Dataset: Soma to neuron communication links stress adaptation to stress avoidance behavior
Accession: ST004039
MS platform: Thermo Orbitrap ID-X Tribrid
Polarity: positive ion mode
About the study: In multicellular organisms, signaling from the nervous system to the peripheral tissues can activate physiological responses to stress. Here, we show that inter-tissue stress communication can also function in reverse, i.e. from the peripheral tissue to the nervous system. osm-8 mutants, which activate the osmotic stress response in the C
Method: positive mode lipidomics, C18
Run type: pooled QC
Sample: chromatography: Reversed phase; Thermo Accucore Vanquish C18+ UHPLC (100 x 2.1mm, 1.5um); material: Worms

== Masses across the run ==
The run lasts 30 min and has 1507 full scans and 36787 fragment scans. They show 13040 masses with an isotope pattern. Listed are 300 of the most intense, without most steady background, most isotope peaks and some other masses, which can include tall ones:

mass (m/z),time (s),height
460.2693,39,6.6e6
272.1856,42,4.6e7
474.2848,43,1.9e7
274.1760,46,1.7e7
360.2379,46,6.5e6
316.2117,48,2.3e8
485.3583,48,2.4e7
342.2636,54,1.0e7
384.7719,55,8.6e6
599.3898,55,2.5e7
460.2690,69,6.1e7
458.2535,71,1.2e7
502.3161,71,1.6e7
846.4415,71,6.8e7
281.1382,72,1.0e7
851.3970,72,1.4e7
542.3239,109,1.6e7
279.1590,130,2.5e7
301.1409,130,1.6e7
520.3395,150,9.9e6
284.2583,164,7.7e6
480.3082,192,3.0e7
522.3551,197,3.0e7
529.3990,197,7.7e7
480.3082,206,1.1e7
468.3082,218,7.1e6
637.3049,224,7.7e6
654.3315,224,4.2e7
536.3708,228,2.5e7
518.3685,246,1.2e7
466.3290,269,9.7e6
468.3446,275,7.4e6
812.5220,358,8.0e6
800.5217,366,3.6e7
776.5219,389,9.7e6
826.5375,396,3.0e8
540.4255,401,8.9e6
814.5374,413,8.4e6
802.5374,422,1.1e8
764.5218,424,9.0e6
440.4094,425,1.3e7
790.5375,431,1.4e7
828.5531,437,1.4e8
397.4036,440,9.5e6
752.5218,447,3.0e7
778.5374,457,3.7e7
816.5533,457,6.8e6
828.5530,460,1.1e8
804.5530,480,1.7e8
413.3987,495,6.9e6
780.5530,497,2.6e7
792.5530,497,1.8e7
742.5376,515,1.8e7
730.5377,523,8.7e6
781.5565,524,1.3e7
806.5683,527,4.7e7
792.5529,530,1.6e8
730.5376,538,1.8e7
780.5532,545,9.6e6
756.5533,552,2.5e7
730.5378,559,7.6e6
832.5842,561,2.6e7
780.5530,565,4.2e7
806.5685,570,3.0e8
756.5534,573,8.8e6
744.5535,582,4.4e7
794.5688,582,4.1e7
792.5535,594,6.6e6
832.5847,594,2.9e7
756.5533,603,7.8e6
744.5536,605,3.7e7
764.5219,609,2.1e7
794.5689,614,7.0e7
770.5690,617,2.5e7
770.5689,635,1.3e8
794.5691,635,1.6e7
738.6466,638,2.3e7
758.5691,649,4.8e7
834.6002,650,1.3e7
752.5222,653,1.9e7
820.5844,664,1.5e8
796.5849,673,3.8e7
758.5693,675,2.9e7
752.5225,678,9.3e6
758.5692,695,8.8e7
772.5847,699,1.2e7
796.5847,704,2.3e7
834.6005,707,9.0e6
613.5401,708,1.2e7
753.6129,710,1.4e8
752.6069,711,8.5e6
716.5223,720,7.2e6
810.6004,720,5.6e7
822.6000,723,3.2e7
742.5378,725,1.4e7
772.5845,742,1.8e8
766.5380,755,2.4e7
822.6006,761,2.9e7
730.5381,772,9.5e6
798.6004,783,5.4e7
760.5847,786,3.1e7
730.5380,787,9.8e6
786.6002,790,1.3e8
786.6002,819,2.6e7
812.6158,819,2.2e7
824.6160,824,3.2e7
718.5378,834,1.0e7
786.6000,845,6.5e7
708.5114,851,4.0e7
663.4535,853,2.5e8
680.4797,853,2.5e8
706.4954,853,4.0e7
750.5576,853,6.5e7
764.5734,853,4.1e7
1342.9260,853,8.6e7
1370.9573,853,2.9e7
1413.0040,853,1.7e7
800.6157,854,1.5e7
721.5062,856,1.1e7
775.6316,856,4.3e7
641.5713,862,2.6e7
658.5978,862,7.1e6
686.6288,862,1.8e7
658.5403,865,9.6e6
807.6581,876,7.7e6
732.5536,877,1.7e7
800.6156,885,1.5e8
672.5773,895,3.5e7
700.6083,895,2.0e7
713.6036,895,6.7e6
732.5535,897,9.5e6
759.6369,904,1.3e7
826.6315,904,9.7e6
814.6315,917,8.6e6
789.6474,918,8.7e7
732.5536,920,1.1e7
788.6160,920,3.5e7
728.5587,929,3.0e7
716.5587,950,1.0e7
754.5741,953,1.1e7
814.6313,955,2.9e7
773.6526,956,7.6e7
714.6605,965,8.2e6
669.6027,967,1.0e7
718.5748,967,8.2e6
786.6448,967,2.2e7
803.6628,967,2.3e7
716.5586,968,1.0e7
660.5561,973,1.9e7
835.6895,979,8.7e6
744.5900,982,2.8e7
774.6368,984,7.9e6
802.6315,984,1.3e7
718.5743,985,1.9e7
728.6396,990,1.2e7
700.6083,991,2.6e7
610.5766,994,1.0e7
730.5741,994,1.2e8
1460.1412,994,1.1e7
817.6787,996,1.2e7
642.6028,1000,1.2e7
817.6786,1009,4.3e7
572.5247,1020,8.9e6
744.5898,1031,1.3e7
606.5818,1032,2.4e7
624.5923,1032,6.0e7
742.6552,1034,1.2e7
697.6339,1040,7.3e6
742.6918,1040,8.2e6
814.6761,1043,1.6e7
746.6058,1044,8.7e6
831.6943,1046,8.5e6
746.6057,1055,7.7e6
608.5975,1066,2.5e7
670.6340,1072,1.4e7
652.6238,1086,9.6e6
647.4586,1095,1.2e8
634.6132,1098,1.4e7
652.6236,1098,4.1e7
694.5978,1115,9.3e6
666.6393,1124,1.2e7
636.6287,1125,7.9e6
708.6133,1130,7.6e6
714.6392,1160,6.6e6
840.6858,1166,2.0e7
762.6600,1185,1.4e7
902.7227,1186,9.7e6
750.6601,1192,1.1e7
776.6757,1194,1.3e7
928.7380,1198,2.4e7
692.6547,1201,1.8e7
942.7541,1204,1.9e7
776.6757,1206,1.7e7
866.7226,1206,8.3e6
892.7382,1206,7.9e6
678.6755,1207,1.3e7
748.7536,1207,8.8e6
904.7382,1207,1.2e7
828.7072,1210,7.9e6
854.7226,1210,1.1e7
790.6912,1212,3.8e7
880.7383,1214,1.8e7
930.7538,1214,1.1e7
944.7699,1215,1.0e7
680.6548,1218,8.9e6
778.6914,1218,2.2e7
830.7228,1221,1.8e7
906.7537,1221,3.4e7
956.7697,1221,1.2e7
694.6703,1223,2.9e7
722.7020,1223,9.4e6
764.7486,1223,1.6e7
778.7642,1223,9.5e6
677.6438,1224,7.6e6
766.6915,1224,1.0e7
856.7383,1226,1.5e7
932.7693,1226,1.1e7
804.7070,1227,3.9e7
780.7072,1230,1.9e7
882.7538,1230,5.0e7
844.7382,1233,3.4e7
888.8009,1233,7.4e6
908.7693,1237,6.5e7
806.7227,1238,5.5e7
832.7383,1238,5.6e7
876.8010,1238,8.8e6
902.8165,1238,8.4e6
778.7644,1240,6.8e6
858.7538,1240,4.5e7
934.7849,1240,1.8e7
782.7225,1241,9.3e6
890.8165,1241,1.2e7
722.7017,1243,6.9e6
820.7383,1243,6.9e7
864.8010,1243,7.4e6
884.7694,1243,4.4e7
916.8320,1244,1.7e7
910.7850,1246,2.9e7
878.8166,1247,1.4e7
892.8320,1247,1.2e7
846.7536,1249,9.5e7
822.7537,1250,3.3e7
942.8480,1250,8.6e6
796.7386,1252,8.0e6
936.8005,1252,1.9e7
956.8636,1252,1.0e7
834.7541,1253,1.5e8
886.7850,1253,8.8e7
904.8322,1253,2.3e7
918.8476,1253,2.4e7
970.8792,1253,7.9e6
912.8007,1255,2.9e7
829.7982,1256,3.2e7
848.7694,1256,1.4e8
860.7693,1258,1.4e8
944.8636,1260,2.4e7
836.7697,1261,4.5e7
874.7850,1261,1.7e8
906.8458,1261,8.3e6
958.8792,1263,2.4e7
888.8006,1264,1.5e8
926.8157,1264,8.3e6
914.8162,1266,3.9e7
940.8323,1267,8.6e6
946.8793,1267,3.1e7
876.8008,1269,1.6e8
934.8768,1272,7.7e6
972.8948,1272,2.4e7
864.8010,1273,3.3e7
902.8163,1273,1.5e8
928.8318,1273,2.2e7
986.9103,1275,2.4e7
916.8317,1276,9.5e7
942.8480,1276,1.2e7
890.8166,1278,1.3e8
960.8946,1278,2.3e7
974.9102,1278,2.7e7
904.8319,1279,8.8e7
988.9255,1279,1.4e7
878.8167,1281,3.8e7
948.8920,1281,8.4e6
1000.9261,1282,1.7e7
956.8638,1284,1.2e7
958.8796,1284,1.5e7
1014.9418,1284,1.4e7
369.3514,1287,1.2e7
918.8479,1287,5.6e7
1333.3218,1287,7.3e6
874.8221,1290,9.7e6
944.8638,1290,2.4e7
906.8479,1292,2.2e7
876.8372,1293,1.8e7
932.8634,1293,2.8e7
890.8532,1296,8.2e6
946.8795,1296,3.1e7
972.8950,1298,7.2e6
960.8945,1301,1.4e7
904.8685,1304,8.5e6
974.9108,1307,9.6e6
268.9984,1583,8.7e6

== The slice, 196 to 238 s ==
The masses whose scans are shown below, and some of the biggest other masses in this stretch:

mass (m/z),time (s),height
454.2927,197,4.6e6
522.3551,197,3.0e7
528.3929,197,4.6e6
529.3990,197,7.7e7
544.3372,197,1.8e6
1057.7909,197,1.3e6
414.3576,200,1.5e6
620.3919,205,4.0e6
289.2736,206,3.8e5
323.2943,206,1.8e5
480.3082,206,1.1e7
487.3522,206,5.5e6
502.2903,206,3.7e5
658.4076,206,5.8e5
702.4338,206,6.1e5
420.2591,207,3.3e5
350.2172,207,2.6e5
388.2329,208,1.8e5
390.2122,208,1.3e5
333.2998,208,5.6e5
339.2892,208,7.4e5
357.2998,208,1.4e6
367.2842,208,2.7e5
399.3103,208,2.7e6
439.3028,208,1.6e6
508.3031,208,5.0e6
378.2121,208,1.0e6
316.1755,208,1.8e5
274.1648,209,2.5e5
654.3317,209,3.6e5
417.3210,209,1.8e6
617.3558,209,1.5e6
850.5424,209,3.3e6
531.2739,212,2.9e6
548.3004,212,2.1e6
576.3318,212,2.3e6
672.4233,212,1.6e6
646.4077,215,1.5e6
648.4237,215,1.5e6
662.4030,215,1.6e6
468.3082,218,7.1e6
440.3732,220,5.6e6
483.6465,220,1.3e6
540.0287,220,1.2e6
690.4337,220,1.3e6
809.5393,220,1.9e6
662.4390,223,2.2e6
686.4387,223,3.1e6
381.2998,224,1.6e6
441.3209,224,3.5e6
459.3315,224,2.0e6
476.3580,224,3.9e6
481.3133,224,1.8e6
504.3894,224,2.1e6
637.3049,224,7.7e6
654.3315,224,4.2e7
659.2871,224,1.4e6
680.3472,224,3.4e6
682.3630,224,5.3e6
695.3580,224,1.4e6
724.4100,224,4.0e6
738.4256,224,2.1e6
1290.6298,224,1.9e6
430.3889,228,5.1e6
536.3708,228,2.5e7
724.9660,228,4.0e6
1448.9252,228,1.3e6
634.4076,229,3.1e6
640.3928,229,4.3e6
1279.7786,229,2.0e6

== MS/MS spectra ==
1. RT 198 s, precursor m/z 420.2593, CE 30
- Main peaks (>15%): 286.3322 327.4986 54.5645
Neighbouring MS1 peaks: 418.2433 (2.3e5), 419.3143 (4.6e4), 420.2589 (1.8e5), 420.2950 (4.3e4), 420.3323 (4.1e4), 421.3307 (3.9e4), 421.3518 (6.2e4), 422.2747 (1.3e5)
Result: Ion formula probably C20H38NO8+. This scan alone may not settle the call. Much of the strong signal is not assigned to this ion.

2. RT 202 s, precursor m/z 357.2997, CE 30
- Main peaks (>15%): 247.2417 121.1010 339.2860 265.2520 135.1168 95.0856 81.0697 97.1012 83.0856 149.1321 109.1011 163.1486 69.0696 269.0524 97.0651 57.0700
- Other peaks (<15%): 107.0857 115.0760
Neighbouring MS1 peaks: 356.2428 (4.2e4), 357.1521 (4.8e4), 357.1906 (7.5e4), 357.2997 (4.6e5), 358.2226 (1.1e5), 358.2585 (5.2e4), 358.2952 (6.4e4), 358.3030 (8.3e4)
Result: Ion C21H41O4+, likely [M+H]+ of C21H40O4; structure open. (p = 0.96) Class: Glycerolipids.

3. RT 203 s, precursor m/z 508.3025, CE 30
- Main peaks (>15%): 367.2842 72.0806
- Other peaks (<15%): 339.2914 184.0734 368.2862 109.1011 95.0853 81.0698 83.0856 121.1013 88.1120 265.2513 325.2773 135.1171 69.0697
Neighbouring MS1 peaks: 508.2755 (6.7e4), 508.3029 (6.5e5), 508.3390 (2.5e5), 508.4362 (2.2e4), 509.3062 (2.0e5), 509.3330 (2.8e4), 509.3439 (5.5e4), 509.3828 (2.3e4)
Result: Ion formula C24H47NO8P+; adduct and structure open. (p = 1.00)

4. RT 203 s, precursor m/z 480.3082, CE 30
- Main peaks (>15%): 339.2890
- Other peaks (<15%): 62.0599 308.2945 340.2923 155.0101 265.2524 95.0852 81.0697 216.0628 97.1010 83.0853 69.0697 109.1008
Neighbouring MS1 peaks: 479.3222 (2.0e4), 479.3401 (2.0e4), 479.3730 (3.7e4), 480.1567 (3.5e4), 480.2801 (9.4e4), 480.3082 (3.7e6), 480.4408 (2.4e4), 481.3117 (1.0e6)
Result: LPE 18:1, C23H46NO7P, [M+H]+; lysophosphatidylethanolamine by its class-specific fragments.

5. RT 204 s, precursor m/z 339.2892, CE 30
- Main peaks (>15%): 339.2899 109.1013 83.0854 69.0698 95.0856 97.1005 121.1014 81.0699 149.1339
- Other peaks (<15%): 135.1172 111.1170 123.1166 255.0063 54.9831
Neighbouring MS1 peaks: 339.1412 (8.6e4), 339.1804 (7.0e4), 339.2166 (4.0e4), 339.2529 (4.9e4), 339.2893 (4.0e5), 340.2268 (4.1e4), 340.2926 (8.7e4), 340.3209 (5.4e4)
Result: Comes out with scan 4, whose fragments include this mass, so it may be a piece formed before the scan. Without that clue: Ion formula C21H39O3+; adduct and structure open. Possibly formed in the source. (p = 1.00)

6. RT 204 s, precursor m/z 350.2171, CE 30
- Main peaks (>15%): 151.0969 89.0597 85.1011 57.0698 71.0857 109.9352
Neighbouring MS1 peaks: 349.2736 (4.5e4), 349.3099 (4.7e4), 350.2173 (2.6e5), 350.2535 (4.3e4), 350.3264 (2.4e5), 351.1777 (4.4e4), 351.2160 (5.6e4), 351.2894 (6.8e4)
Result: Ion formula probably C16H32NO7+. (p = 0.62) The spectrum may be mixed.

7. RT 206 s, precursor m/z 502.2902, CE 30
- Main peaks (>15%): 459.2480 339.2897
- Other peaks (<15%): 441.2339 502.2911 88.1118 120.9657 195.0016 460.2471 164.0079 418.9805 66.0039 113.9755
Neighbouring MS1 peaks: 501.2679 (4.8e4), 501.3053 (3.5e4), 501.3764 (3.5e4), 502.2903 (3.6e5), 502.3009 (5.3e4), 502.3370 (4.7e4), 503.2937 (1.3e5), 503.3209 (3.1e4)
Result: Elutes with scan 4, and together they fit one molecule, C23H46NO7P, as [M+H]+ there and [M+Na]+ here. Lipid LPE 18:1 (C23H46NO7P, [M+Na]+), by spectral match.

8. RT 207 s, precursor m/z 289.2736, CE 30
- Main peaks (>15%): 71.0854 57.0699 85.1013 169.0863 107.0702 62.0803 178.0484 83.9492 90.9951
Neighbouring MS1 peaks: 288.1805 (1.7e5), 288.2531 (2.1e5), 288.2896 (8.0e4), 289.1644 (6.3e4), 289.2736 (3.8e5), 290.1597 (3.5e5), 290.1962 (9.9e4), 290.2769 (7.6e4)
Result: Ion C17H37O3+, likely [M+H]+ of C17H36O3; structure open. (p = 0.72)

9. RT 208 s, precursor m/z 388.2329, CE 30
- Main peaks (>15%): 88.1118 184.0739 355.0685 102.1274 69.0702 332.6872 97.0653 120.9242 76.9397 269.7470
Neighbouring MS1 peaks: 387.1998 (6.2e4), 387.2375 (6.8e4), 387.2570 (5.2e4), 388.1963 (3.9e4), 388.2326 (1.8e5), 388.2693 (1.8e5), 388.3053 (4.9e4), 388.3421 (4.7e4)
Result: Low-mass fragments fit 102.1274 C6H16N+, 88.1118 C5H14N+, 69.0702 C5H9+. The spectrum may be mixed.

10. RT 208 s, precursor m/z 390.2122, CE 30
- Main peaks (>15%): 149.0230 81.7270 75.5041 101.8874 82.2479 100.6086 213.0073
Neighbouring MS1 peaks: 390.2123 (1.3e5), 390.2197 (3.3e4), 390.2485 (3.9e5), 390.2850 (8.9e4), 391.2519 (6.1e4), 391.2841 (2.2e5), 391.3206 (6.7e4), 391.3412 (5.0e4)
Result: Ion formula probably C18H32NO8+. This scan alone may not settle the call. Much of the strong signal is not assigned to this ion. The spectrum may be mixed.

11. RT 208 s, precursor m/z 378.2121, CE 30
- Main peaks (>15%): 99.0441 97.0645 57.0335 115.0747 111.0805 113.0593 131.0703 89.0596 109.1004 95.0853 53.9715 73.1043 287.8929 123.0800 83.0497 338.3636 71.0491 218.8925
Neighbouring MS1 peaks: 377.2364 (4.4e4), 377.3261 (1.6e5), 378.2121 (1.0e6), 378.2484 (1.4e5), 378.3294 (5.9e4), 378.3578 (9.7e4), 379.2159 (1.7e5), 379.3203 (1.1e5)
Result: Ion C17H32NO8+, likely [M+NH4]+ of C17H28O8; structure open. This scan alone may not settle the call. (p = 0.86).
Structure candidates for C17H28O8 [M+NH4]+, most likely first:
- C(OCC(COCC1CO1)(COCC1CO1)COCC1CO1)C1CO1 34%
- CCC(=O)OCC(COC(=O)CC)(COC(=O)CC)COC(=O)CC 5%
- none of these 61%

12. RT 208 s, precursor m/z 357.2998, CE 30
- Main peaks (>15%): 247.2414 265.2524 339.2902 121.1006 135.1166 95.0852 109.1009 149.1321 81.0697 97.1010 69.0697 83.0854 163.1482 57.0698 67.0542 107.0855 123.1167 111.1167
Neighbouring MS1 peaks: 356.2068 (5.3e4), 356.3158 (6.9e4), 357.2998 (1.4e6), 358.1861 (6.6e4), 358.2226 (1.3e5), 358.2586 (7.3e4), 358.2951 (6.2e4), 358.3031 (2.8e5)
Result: [M+H]+ of MG 18:1, C21H40O4; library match, given at the level the spectrum supports. (monoacylglycerol)

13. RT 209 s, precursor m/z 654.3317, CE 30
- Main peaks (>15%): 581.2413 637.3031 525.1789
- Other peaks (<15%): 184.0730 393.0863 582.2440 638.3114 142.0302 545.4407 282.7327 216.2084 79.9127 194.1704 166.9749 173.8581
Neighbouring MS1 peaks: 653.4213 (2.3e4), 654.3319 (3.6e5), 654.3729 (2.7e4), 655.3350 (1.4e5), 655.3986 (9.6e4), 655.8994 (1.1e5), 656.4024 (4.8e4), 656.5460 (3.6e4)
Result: Ion formula probably C33H54NO8P2+. (p = 0.58).
Structure candidates for C33H50O8P2 [M+NH4]+, most likely first:
- CC(C)(C)c1ccc(OP2(=O)OCC3(CO2)COP(=O)(Oc2ccc(C(C)(C)C)cc2C(C)(C)C)OC3)c(C(C)(C)C)c1 33%
- none of these 67%

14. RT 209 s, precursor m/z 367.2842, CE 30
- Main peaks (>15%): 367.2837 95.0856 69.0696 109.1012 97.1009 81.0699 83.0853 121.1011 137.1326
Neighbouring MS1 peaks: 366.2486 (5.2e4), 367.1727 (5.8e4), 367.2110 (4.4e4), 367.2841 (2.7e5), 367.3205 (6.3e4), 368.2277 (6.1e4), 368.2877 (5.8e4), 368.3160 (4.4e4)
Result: Ion formula C22H39O4+; adduct and structure open. (p = 0.99)

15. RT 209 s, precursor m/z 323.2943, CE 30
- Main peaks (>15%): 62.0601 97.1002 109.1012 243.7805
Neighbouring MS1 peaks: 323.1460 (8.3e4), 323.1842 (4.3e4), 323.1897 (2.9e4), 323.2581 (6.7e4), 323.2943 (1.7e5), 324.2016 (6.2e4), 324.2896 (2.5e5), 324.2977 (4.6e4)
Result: Ion formula probably C21H39O2+. The spectrum may be mixed.

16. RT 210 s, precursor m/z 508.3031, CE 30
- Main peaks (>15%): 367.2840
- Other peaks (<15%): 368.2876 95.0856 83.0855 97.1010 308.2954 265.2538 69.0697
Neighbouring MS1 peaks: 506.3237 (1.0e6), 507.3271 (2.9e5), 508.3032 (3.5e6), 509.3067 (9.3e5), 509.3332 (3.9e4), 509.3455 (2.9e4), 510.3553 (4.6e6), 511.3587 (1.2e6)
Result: Ion formula C24H47NO8P+; adduct and structure open. (p = 1.00)

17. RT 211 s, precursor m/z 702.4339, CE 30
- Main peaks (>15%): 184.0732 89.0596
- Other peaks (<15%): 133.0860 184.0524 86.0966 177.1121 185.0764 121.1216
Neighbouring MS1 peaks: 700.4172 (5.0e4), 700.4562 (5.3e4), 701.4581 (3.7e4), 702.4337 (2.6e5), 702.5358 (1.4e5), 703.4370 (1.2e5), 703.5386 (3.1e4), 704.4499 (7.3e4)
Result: Tentatively the lipid PS 30:3 (C36H64NO10P, [M+H]+). (p = 0.54)

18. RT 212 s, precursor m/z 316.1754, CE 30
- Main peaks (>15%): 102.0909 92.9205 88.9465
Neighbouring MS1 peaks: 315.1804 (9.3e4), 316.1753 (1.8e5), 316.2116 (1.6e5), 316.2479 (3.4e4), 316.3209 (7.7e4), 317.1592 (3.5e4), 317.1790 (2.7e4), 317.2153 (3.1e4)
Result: Ion formula C15H26NO6+; adduct and structure open. Another ion of the same compound would help confirm this. The spectrum may be mixed.

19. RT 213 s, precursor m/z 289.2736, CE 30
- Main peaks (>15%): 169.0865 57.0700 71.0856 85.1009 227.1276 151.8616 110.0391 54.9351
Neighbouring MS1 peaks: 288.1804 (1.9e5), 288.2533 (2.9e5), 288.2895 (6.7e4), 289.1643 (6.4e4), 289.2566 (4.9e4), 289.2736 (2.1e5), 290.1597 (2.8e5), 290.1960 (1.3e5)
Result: Ion formula C17H37O3+; adduct and structure open. This scan alone may not settle the call. Much of the strong signal is not assigned to this ion.

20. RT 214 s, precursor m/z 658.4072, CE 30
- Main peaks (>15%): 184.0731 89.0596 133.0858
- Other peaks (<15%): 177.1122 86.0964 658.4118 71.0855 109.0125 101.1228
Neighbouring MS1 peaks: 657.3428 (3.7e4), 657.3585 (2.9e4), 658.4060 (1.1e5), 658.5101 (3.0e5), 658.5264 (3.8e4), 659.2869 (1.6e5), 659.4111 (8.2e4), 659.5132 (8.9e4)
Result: Tentatively the lipid PS O-28:4 (C34H60NO9P, [M+H]+). (p = 0.55) The spectrum may be mixed.

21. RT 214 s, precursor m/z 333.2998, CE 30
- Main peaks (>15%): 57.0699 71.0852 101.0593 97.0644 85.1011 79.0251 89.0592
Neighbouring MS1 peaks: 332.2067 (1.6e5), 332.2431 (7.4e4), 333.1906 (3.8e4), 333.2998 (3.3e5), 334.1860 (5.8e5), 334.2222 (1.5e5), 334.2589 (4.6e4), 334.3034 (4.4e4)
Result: Tentatively 2-[2-(2-tridecoxyethoxy)ethoxy]ethanol, CCCCCCCCCCCCCOCCOCCOCCO or a related isomer (C19H40O4, [M+H]+). (p = 0.60) Class: Organooxygen compounds.

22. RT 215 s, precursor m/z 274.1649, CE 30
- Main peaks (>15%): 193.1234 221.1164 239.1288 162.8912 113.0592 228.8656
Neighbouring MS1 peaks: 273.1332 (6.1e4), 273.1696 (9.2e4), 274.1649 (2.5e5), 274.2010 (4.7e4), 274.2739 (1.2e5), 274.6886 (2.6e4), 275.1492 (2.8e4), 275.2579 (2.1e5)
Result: Ion formula C13H24NO5+; adduct and structure open. This scan alone may not settle the call.

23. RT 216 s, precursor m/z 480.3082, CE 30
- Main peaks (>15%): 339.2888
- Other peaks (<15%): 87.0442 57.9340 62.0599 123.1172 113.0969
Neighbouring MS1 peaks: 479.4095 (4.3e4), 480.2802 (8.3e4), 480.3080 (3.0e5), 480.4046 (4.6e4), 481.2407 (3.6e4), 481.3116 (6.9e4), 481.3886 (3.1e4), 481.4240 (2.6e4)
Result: LPE 18:1, C23H46NO7P, [M+H]+; lysophosphatidylethanolamine by its class-specific fragments.

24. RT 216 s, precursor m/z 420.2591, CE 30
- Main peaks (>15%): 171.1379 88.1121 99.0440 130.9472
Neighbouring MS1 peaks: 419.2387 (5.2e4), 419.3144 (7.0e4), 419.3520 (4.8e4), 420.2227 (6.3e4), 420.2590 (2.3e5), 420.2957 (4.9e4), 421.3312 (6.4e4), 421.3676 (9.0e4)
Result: Ion formula probably C20H38NO8+. (p = 0.56)

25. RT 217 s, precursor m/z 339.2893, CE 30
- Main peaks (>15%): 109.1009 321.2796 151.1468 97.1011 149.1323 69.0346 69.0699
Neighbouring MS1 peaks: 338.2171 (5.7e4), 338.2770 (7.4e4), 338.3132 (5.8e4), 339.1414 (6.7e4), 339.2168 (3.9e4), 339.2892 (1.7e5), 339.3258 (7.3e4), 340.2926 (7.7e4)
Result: This mass peaks at the same time as that of scan 4, which has this ion among its fragments, so it may be a piece formed before the scan. From this scan alone: Ion formula C21H39O3+; adduct and structure open. Possibly formed in the source. (p = 0.97)

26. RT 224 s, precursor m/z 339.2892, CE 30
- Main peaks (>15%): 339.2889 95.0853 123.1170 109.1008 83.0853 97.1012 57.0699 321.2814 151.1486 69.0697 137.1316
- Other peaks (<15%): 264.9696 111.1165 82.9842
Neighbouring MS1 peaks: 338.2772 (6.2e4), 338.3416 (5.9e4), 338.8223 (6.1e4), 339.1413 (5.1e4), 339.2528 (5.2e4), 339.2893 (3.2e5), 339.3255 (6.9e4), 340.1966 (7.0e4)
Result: This mass peaks at the same time as that of scan 4, whose fragments include this mass, so it may be a piece broken off in the ion source. From this scan alone: Ion formula C21H39O3+; adduct and structure open. Possibly formed in the source. (p = 0.97)

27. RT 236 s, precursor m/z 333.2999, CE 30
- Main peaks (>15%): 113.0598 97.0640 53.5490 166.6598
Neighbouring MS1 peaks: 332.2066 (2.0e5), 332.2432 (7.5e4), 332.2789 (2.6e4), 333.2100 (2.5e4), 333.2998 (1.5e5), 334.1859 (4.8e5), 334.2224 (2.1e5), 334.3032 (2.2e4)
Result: Tentatively 2-[2-(2-tridecoxyethoxy)ethoxy]ethanol, CCCCCCCCCCCCCOCCOCCOCCO or a related isomer (C19H40O4, [M+H]+). (p = 0.56) Class: Organooxygen compounds. This scan alone may not settle the call.

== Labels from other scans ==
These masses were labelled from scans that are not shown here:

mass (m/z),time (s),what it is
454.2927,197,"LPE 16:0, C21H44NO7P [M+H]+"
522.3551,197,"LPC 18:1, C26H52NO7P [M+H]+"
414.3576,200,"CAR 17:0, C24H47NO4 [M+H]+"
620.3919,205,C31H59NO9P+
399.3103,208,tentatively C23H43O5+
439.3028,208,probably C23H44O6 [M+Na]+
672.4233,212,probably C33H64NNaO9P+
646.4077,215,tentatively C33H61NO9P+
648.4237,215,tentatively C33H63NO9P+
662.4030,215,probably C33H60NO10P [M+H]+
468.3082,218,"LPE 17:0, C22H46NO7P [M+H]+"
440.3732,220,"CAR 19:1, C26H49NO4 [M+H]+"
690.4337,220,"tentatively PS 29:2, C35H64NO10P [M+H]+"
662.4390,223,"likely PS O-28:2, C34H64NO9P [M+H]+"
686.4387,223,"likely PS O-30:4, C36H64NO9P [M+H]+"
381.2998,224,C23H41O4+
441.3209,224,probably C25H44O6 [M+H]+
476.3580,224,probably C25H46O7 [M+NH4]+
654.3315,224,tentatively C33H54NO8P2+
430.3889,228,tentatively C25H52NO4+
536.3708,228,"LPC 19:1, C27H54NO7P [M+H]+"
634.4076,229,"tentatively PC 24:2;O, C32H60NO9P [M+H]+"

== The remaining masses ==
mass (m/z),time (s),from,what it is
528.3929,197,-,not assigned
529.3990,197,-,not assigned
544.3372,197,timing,probably [M+Na]+ of the molecule that gives 522.3551 (LPC 18:1)
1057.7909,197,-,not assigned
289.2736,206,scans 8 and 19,probably C17H36O3 [M+H]+
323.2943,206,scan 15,tentatively C21H39O2+ (the spectrum may be mixed)
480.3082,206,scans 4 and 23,"LPE 18:1, C23H46NO7P [M+H]+"
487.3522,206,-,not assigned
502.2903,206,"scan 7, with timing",probably [M+Na]+ of the molecule that gives 480.3082 (LPE 18:1)
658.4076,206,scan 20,"tentatively PS O-28:4, C34H60NO9P [M+H]+ (the spectrum may be mixed)"
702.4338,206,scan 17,"tentatively PS 30:3, C36H64NO10P [M+H]+"
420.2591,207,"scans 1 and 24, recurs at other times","tentatively C20H38NO8+ (the spectrum may be mixed) (perhaps background, or a peak's tail)"
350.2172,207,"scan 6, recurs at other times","tentatively C16H32NO7+ (the spectrum may be mixed) (perhaps background, or a peak's tail)"
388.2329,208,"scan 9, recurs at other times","not assigned (perhaps background, or a peak's tail)"
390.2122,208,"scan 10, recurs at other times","tentatively C18H32NO8+ (the spectrum may be mixed) (perhaps background, or a peak's tail)"
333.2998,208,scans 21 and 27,"tentatively 2-[2-(2-tridecoxyethoxy)ethoxy]ethanol or an isomer, C19H40O4 [M+H]+, usually a lab contaminant"
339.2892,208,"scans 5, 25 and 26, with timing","C21H39O3+, probably an in-source fragment of the molecule that gives 480.3082 (LPE 18:1)"
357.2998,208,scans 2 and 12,"putatively MG 18:1, C21H40O4 [M+H]+"
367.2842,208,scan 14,C22H39O4+
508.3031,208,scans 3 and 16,C24H47NO8P+
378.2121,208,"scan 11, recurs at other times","probably C17H28O8 [M+NH4]+ (perhaps background, or a peak's tail)"
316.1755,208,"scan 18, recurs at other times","probably C15H26NO6+ (the spectrum may be mixed) (perhaps background, or a peak's tail)"
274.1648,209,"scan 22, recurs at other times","probably C13H24NO5+ (perhaps background, or a peak's tail)"
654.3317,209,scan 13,tentatively C33H54NO8P2+
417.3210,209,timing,probably [M+H]+ of the molecule that gives 439.3028 (C23H44O6)
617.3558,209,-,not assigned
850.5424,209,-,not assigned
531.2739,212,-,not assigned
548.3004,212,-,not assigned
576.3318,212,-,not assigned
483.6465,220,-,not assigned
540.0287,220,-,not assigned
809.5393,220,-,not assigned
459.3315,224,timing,probably [M+H]+ of the molecule that gives 476.3580 (C25H46O7)
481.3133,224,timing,probably [M+Na]+ of the molecule that gives 476.3580 (C25H46O7)
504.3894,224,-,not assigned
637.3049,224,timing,probably [M+H]+ of the molecule that gives 654.3315 (tentatively C33H50O8P2)
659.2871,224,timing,probably [M+Na]+ of the molecule that gives 654.3315 (tentatively C33H50O8P2)
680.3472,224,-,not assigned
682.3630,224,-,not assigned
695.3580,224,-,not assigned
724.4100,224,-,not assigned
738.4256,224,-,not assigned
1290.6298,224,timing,probably [2M+NH4]+ of the molecule that gives 654.3315 (tentatively C33H50O8P2)
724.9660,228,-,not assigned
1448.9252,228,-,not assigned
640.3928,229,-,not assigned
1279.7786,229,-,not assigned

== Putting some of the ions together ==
- At 197 s, 2 masses probably come from one molecule, LPC 18:1 (C26H52NO7P): 522.3551 [M+H]+ and 544.3372 [M+Na]+.
- At 206 s, 3 masses probably come from one molecule, LPE 18:1 (C23H46NO7P): 480.3082 [M+H]+, 502.2903 [M+Na]+ and 339.2892 fragment.
- At 208 s, 2 masses probably come from one molecule, C23H44O6: 439.3028 [M+Na]+ and 417.3210 [M+H]+.
- At 224 s, 3 masses probably come from one molecule, C25H46O7: 476.3580 [M+NH4]+, 459.3315 [M+H]+ and 481.3133 [M+Na]+.
- At 224 s, 4 masses probably come from one molecule, C33H50O8P2: 654.3315 [M+NH4]+, 637.3049 [M+H]+, 659.2871 [M+Na]+ and 1290.6298 [2M+NH4]+.